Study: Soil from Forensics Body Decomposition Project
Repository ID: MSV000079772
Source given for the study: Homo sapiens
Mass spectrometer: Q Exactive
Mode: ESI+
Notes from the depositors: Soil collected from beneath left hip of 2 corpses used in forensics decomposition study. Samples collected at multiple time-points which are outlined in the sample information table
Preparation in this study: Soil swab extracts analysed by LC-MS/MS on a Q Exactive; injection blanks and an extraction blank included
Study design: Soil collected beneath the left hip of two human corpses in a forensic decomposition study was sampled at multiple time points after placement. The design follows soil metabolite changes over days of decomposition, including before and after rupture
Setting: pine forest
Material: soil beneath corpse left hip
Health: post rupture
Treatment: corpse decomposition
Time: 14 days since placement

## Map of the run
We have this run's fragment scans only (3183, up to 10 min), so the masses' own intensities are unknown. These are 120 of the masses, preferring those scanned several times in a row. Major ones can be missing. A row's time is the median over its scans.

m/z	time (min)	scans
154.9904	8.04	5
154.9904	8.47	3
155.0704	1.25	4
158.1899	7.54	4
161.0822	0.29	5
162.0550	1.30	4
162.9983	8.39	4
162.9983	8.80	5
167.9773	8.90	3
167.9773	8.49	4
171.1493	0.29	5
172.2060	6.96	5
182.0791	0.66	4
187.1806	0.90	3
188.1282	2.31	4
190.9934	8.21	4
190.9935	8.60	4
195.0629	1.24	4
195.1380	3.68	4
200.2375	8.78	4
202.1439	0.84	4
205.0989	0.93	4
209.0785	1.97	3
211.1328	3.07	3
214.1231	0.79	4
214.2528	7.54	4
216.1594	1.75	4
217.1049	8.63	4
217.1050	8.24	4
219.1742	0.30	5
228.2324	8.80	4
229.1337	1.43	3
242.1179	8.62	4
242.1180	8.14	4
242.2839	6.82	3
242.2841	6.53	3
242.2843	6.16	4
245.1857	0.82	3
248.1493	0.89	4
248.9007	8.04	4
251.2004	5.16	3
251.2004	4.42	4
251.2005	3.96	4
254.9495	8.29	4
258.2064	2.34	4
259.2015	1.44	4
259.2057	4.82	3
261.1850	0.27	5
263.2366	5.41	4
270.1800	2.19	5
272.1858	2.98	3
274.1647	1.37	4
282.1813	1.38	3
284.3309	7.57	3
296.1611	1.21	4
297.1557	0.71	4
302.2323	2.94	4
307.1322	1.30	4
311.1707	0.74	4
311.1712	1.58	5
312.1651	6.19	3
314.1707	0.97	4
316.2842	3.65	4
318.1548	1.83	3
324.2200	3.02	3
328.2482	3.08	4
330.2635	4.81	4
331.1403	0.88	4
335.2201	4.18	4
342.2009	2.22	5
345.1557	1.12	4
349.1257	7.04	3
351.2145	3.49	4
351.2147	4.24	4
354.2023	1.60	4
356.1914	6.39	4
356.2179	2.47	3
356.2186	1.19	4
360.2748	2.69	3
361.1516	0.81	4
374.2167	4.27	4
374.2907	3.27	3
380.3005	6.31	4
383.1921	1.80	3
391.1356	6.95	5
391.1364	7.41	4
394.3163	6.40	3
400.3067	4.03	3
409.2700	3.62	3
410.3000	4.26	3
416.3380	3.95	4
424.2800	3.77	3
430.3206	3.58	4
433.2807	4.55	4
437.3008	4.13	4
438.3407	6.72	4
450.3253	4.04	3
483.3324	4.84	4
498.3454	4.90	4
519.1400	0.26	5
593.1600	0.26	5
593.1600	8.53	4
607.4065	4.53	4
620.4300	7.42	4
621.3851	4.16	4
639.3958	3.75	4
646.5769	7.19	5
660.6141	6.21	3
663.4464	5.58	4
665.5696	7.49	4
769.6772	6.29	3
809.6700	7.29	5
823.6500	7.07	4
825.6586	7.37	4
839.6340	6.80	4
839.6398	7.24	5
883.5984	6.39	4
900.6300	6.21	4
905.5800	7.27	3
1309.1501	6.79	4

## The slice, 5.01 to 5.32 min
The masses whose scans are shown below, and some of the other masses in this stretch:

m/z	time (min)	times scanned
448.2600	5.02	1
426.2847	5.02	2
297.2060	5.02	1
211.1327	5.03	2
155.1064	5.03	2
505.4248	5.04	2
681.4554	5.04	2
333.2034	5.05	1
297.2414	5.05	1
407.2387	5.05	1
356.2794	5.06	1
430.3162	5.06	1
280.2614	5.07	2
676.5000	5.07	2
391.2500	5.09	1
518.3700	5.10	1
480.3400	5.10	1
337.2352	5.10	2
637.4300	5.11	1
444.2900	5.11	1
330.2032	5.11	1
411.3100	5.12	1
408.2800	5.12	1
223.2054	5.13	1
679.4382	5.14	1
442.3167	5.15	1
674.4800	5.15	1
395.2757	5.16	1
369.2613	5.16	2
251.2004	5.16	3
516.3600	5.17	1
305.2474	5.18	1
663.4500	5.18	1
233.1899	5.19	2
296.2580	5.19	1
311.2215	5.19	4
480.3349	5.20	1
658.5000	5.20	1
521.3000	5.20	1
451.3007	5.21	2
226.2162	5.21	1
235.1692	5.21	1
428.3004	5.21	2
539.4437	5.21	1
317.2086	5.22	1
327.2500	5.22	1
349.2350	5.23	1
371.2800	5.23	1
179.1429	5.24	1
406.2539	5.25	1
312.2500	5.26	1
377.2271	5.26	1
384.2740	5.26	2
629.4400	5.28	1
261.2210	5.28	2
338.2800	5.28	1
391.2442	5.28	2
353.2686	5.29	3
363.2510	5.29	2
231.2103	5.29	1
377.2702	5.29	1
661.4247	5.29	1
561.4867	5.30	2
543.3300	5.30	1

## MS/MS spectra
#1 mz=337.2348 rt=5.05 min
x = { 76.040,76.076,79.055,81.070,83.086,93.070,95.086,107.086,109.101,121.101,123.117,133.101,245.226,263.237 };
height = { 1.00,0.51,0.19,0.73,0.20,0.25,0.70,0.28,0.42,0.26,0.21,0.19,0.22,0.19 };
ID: By mass alone: 109.101 C8H13+, 95.086 C7H11+, 81.070 C6H9+, 76.076 C3H10NO+, 76.040 C2H6NO2+.

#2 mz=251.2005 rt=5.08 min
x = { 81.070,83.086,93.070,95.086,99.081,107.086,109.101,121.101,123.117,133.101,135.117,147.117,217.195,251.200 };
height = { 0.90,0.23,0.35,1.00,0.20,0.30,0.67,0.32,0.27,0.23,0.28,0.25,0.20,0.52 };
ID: Fragments: 95.086 C7H11+, 81.070 C6H9+. Ion formula C16H27O2+; adduct and structure open. Class: Fatty Acyls.

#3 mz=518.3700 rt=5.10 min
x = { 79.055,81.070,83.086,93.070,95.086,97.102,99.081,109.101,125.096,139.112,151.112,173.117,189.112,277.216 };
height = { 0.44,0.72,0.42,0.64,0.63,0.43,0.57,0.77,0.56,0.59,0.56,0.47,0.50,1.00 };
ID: Candidate ion formulas, none certain: C27H52NO8+ 0.33. By mass alone: 109.101 C8H13+, 99.081 C6H11O+, 95.086 C7H11+, 93.070 C7H9+, 81.070 C6H9+.

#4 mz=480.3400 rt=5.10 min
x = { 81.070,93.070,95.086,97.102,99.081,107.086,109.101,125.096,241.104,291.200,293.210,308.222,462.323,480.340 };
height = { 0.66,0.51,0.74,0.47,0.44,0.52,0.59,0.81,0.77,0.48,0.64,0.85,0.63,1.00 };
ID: By mass alone: 109.101 C8H13+, 107.086 C8H11+, 95.086 C7H11+, 93.070 C7H9+, 81.070 C6H9+.

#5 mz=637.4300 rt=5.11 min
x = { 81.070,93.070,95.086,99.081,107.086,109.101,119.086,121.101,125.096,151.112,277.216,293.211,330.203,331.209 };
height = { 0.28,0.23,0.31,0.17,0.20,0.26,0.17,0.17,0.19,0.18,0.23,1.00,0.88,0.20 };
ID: Peaks explained: 293.211 C18H29O3+, 109.101 C8H13+, 95.086 C7H11+, 81.070 C6H9+. Ion formula probably C36H61O9+.

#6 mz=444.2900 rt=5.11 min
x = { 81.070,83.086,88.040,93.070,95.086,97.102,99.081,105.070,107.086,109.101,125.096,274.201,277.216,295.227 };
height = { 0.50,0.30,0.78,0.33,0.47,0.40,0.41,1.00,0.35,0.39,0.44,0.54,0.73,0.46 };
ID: By mass alone: 105.070 C8H9+, 99.081 C6H11O+, 95.086 C7H11+, 88.040 C3H6NO2+, 81.070 C6H9+.

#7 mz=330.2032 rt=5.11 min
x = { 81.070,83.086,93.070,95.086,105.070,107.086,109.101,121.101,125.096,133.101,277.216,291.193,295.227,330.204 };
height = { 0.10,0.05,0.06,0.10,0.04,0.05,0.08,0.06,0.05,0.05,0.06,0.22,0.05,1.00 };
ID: Ion formula probably C18H29NNaO3+. This ion alone may not settle the call.

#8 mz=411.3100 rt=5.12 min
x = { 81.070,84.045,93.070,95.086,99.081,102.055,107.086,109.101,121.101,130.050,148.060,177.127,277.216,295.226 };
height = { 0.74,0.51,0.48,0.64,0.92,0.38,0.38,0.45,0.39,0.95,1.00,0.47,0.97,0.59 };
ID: By mass alone: 130.050 C5H8NO3+, 99.081 C6H11O+, 95.086 C7H11+, 84.045 C4H6NO+, 81.070 C6H9+.

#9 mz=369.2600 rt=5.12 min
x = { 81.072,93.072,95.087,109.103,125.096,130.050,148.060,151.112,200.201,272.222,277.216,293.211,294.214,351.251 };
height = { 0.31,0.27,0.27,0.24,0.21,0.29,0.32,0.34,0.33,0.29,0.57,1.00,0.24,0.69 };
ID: Ion formula probably C19H38NaO5+. This ion alone may not settle the call.

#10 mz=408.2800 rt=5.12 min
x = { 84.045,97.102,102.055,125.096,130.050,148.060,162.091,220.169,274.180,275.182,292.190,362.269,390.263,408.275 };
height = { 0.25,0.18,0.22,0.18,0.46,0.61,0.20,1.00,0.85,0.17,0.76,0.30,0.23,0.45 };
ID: By mass alone: 130.050 C5H8NO3+, 102.055 C4H8NO2+, 97.102 C7H13+, 84.045 C4H6NO+.

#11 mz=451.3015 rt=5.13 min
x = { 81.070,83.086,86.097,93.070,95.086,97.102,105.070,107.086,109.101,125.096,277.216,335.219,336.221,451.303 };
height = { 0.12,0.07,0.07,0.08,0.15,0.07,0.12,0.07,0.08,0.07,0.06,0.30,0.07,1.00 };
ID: Ion formula C21H43N2O8+; adduct and structure open. This ion alone may not settle the call.

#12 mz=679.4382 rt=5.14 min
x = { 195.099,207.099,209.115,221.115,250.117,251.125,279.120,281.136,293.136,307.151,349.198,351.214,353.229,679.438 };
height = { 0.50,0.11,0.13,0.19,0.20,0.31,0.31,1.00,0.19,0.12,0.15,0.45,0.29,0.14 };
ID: Candidate ion formulas, none certain: C36H64NaO10+ 0.35.

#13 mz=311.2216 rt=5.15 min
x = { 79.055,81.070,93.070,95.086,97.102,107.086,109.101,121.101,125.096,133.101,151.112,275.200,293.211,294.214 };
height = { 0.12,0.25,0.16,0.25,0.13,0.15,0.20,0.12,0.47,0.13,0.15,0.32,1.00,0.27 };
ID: Fragments: 293.211 C18H29O3+, 275.200 C18H27O2+, 109.101 C8H13+, 95.086 C7H11+, 93.070 C7H9+, 81.070 C6H9+. Ion formula C18H31O4+; adduct and structure open.

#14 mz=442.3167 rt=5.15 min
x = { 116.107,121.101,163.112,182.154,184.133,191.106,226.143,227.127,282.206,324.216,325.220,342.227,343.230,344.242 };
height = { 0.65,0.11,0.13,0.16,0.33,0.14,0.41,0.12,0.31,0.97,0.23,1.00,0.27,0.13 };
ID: Candidate ion formulas, none certain: C24H44NO6+ 0.68. If C24H44NO6+: assigned ions: 342.227 C18H32NO5+, 324.216 C18H30NO4+, 282.206 C16H28NO3+, 226.143 C12H20NO3+, 184.133 C10H18NO2+, 182.154 C11H20NO+.

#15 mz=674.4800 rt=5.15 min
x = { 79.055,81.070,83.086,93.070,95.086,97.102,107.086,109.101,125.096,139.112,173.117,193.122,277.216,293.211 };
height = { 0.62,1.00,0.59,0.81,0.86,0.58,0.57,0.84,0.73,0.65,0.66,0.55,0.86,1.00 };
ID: Candidate ion formulas, none certain: C43H64NO5+ 0.09. By mass alone: 173.117 C9H17O3+, 109.101 C8H13+, 95.086 C7H11+, 93.070 C7H9+, 81.070 C6H9+.

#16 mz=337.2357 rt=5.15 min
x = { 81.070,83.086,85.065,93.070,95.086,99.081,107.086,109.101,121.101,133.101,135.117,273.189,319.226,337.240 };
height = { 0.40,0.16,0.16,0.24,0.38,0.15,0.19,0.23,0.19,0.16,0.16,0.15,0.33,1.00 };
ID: Fragment formulas: 95.086 C7H11+, 81.070 C6H9+. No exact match. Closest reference: FA 18:2;O3 ([M+H-2H2O]+ 293.2111), shifted by +44.0262 (+C2H4O). That gives C20H33O4+. The link is tentative.

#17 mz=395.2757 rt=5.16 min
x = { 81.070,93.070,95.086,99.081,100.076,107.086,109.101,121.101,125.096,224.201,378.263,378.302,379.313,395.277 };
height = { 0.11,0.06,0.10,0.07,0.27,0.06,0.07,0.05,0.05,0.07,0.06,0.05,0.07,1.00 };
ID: Candidate ion formulas, none certain: C18H39N2O7+ 0.13. By mass alone: 109.101 C8H13+, 100.076 C5H10NO+, 99.081 C6H11O+, 95.086 C7H11+, 81.070 C6H9+.

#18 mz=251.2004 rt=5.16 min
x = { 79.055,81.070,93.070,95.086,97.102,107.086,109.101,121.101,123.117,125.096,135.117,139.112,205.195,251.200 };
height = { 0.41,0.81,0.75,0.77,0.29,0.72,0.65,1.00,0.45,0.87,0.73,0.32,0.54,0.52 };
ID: Fragments: 95.086 C7H11+, 93.070 C7H9+, 81.070 C6H9+. Ion formula C16H27O2+; adduct and structure open.

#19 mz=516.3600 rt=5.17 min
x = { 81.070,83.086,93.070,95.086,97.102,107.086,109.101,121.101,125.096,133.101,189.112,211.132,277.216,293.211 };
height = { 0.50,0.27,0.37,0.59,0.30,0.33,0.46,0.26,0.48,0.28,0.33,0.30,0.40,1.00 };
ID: By mass alone: 109.101 C8H13+, 107.086 C8H11+, 95.086 C7H11+, 93.070 C7H9+, 81.070 C6H9+.

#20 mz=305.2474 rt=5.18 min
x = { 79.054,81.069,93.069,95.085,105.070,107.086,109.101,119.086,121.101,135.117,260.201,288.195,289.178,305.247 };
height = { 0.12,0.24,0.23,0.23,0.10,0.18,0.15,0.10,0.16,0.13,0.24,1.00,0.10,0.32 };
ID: Peaks explained: 95.085 C7H11+, 93.069 C7H9+, 81.069 C6H9+. Likely formula C20H32O2 ([M+H]+, ion C20H33O2+).

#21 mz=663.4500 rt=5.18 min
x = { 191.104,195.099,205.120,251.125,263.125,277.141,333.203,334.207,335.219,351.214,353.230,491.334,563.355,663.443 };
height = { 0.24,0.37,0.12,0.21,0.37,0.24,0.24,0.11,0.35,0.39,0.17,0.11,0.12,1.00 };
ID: No annotation.

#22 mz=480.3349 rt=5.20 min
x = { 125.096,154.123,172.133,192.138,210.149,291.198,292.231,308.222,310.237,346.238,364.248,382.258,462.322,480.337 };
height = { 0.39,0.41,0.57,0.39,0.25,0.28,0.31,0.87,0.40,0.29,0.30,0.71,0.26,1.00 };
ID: No confident match or formula.

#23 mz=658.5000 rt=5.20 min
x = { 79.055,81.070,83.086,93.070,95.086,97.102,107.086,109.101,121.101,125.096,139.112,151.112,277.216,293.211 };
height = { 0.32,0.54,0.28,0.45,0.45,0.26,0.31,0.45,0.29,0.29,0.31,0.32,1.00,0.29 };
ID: By mass alone: 109.101 C8H13+, 95.086 C7H11+, 93.070 C7H9+, 81.070 C6H9+, 79.055 C6H7+.

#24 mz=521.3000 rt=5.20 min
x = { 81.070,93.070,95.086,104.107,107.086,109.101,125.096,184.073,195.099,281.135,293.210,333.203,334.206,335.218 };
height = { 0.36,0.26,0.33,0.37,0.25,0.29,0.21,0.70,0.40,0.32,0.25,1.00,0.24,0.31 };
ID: By mass alone: 109.101 C8H13+, 104.107 C5H14NO+, 95.086 C7H11+, 93.070 C7H9+, 81.070 C6H9+.

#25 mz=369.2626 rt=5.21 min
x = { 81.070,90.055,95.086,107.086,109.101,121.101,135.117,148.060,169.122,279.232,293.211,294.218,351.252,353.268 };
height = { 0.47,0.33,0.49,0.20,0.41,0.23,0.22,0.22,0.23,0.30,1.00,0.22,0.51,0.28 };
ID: Peaks explained: 351.252 C21H35O4+, 293.211 C18H29O3+. Ion formula C21H37O5+; adduct and structure open.

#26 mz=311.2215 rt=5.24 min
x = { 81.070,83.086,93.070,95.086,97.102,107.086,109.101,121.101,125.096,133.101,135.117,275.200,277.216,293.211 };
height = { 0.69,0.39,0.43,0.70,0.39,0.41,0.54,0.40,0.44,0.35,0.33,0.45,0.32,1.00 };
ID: Peaks explained: 293.211 C18H29O3+, 109.101 C8H13+, 95.086 C7H11+, 81.070 C6H9+. Ion formula C18H31O4+; adduct and structure open.

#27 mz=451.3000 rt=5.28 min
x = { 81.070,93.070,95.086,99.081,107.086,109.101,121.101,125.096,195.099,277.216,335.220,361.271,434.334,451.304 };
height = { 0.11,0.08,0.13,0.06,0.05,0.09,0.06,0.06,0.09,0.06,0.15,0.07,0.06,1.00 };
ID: By mass alone: 109.101 C8H13+, 99.081 C6H11O+, 95.086 C7H11+, 93.070 C7H9+, 81.070 C6H9+.

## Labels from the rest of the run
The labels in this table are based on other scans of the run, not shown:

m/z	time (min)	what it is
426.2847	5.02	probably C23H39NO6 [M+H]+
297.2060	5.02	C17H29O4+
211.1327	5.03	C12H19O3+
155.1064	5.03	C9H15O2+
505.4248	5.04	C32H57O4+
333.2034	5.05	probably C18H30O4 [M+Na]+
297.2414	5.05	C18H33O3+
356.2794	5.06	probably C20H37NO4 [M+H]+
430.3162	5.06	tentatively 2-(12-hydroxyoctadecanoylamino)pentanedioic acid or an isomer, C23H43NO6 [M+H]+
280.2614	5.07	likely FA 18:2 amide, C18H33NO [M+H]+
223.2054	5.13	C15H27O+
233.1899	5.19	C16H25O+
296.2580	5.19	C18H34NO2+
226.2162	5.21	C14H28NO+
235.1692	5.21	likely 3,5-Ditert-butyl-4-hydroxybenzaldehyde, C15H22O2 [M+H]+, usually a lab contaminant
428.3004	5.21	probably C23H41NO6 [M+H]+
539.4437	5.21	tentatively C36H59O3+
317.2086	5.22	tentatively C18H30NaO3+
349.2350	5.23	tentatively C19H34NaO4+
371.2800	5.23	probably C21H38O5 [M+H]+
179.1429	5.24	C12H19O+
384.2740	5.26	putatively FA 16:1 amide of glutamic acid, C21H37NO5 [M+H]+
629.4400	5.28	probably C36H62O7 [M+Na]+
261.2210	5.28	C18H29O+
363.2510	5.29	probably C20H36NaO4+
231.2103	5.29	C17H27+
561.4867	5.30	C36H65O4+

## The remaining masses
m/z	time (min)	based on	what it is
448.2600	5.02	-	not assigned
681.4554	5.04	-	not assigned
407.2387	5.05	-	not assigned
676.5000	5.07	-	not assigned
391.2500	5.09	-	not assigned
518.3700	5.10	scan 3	not assigned
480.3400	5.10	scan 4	not assigned
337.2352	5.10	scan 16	C20H33O4+
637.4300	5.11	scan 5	tentatively C36H61O9+
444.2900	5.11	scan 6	not assigned
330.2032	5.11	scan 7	tentatively C18H29NNaO3+
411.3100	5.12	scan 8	not assigned
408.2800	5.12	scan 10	not assigned
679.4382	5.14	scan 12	not assigned
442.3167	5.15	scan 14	not assigned
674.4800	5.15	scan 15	not assigned
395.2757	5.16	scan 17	not assigned
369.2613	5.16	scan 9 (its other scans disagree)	tentatively C19H38NaO5+
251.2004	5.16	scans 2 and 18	C16H27O2+
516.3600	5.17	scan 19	not assigned
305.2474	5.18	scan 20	probably C20H32O2 [M+H]+
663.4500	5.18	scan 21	not assigned
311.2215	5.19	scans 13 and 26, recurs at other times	C18H31O4+ (perhaps background, or a peak's tail)
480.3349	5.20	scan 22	not assigned
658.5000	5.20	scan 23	not assigned
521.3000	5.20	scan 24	not assigned
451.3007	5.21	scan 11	probably C21H43N2O8+
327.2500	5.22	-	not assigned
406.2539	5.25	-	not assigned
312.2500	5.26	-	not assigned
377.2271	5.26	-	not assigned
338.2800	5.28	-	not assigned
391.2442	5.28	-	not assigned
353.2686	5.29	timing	probably [M+H-H2O]+ of the molecule that gives 371.2800 (C21H38O5)
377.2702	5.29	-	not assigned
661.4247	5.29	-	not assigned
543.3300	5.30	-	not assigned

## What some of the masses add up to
- At 5.23 min, 2 masses probably come from one molecule, C21H38O5: 371.2800 [M+H]+ and 353.2686 [M+H-H2O]+.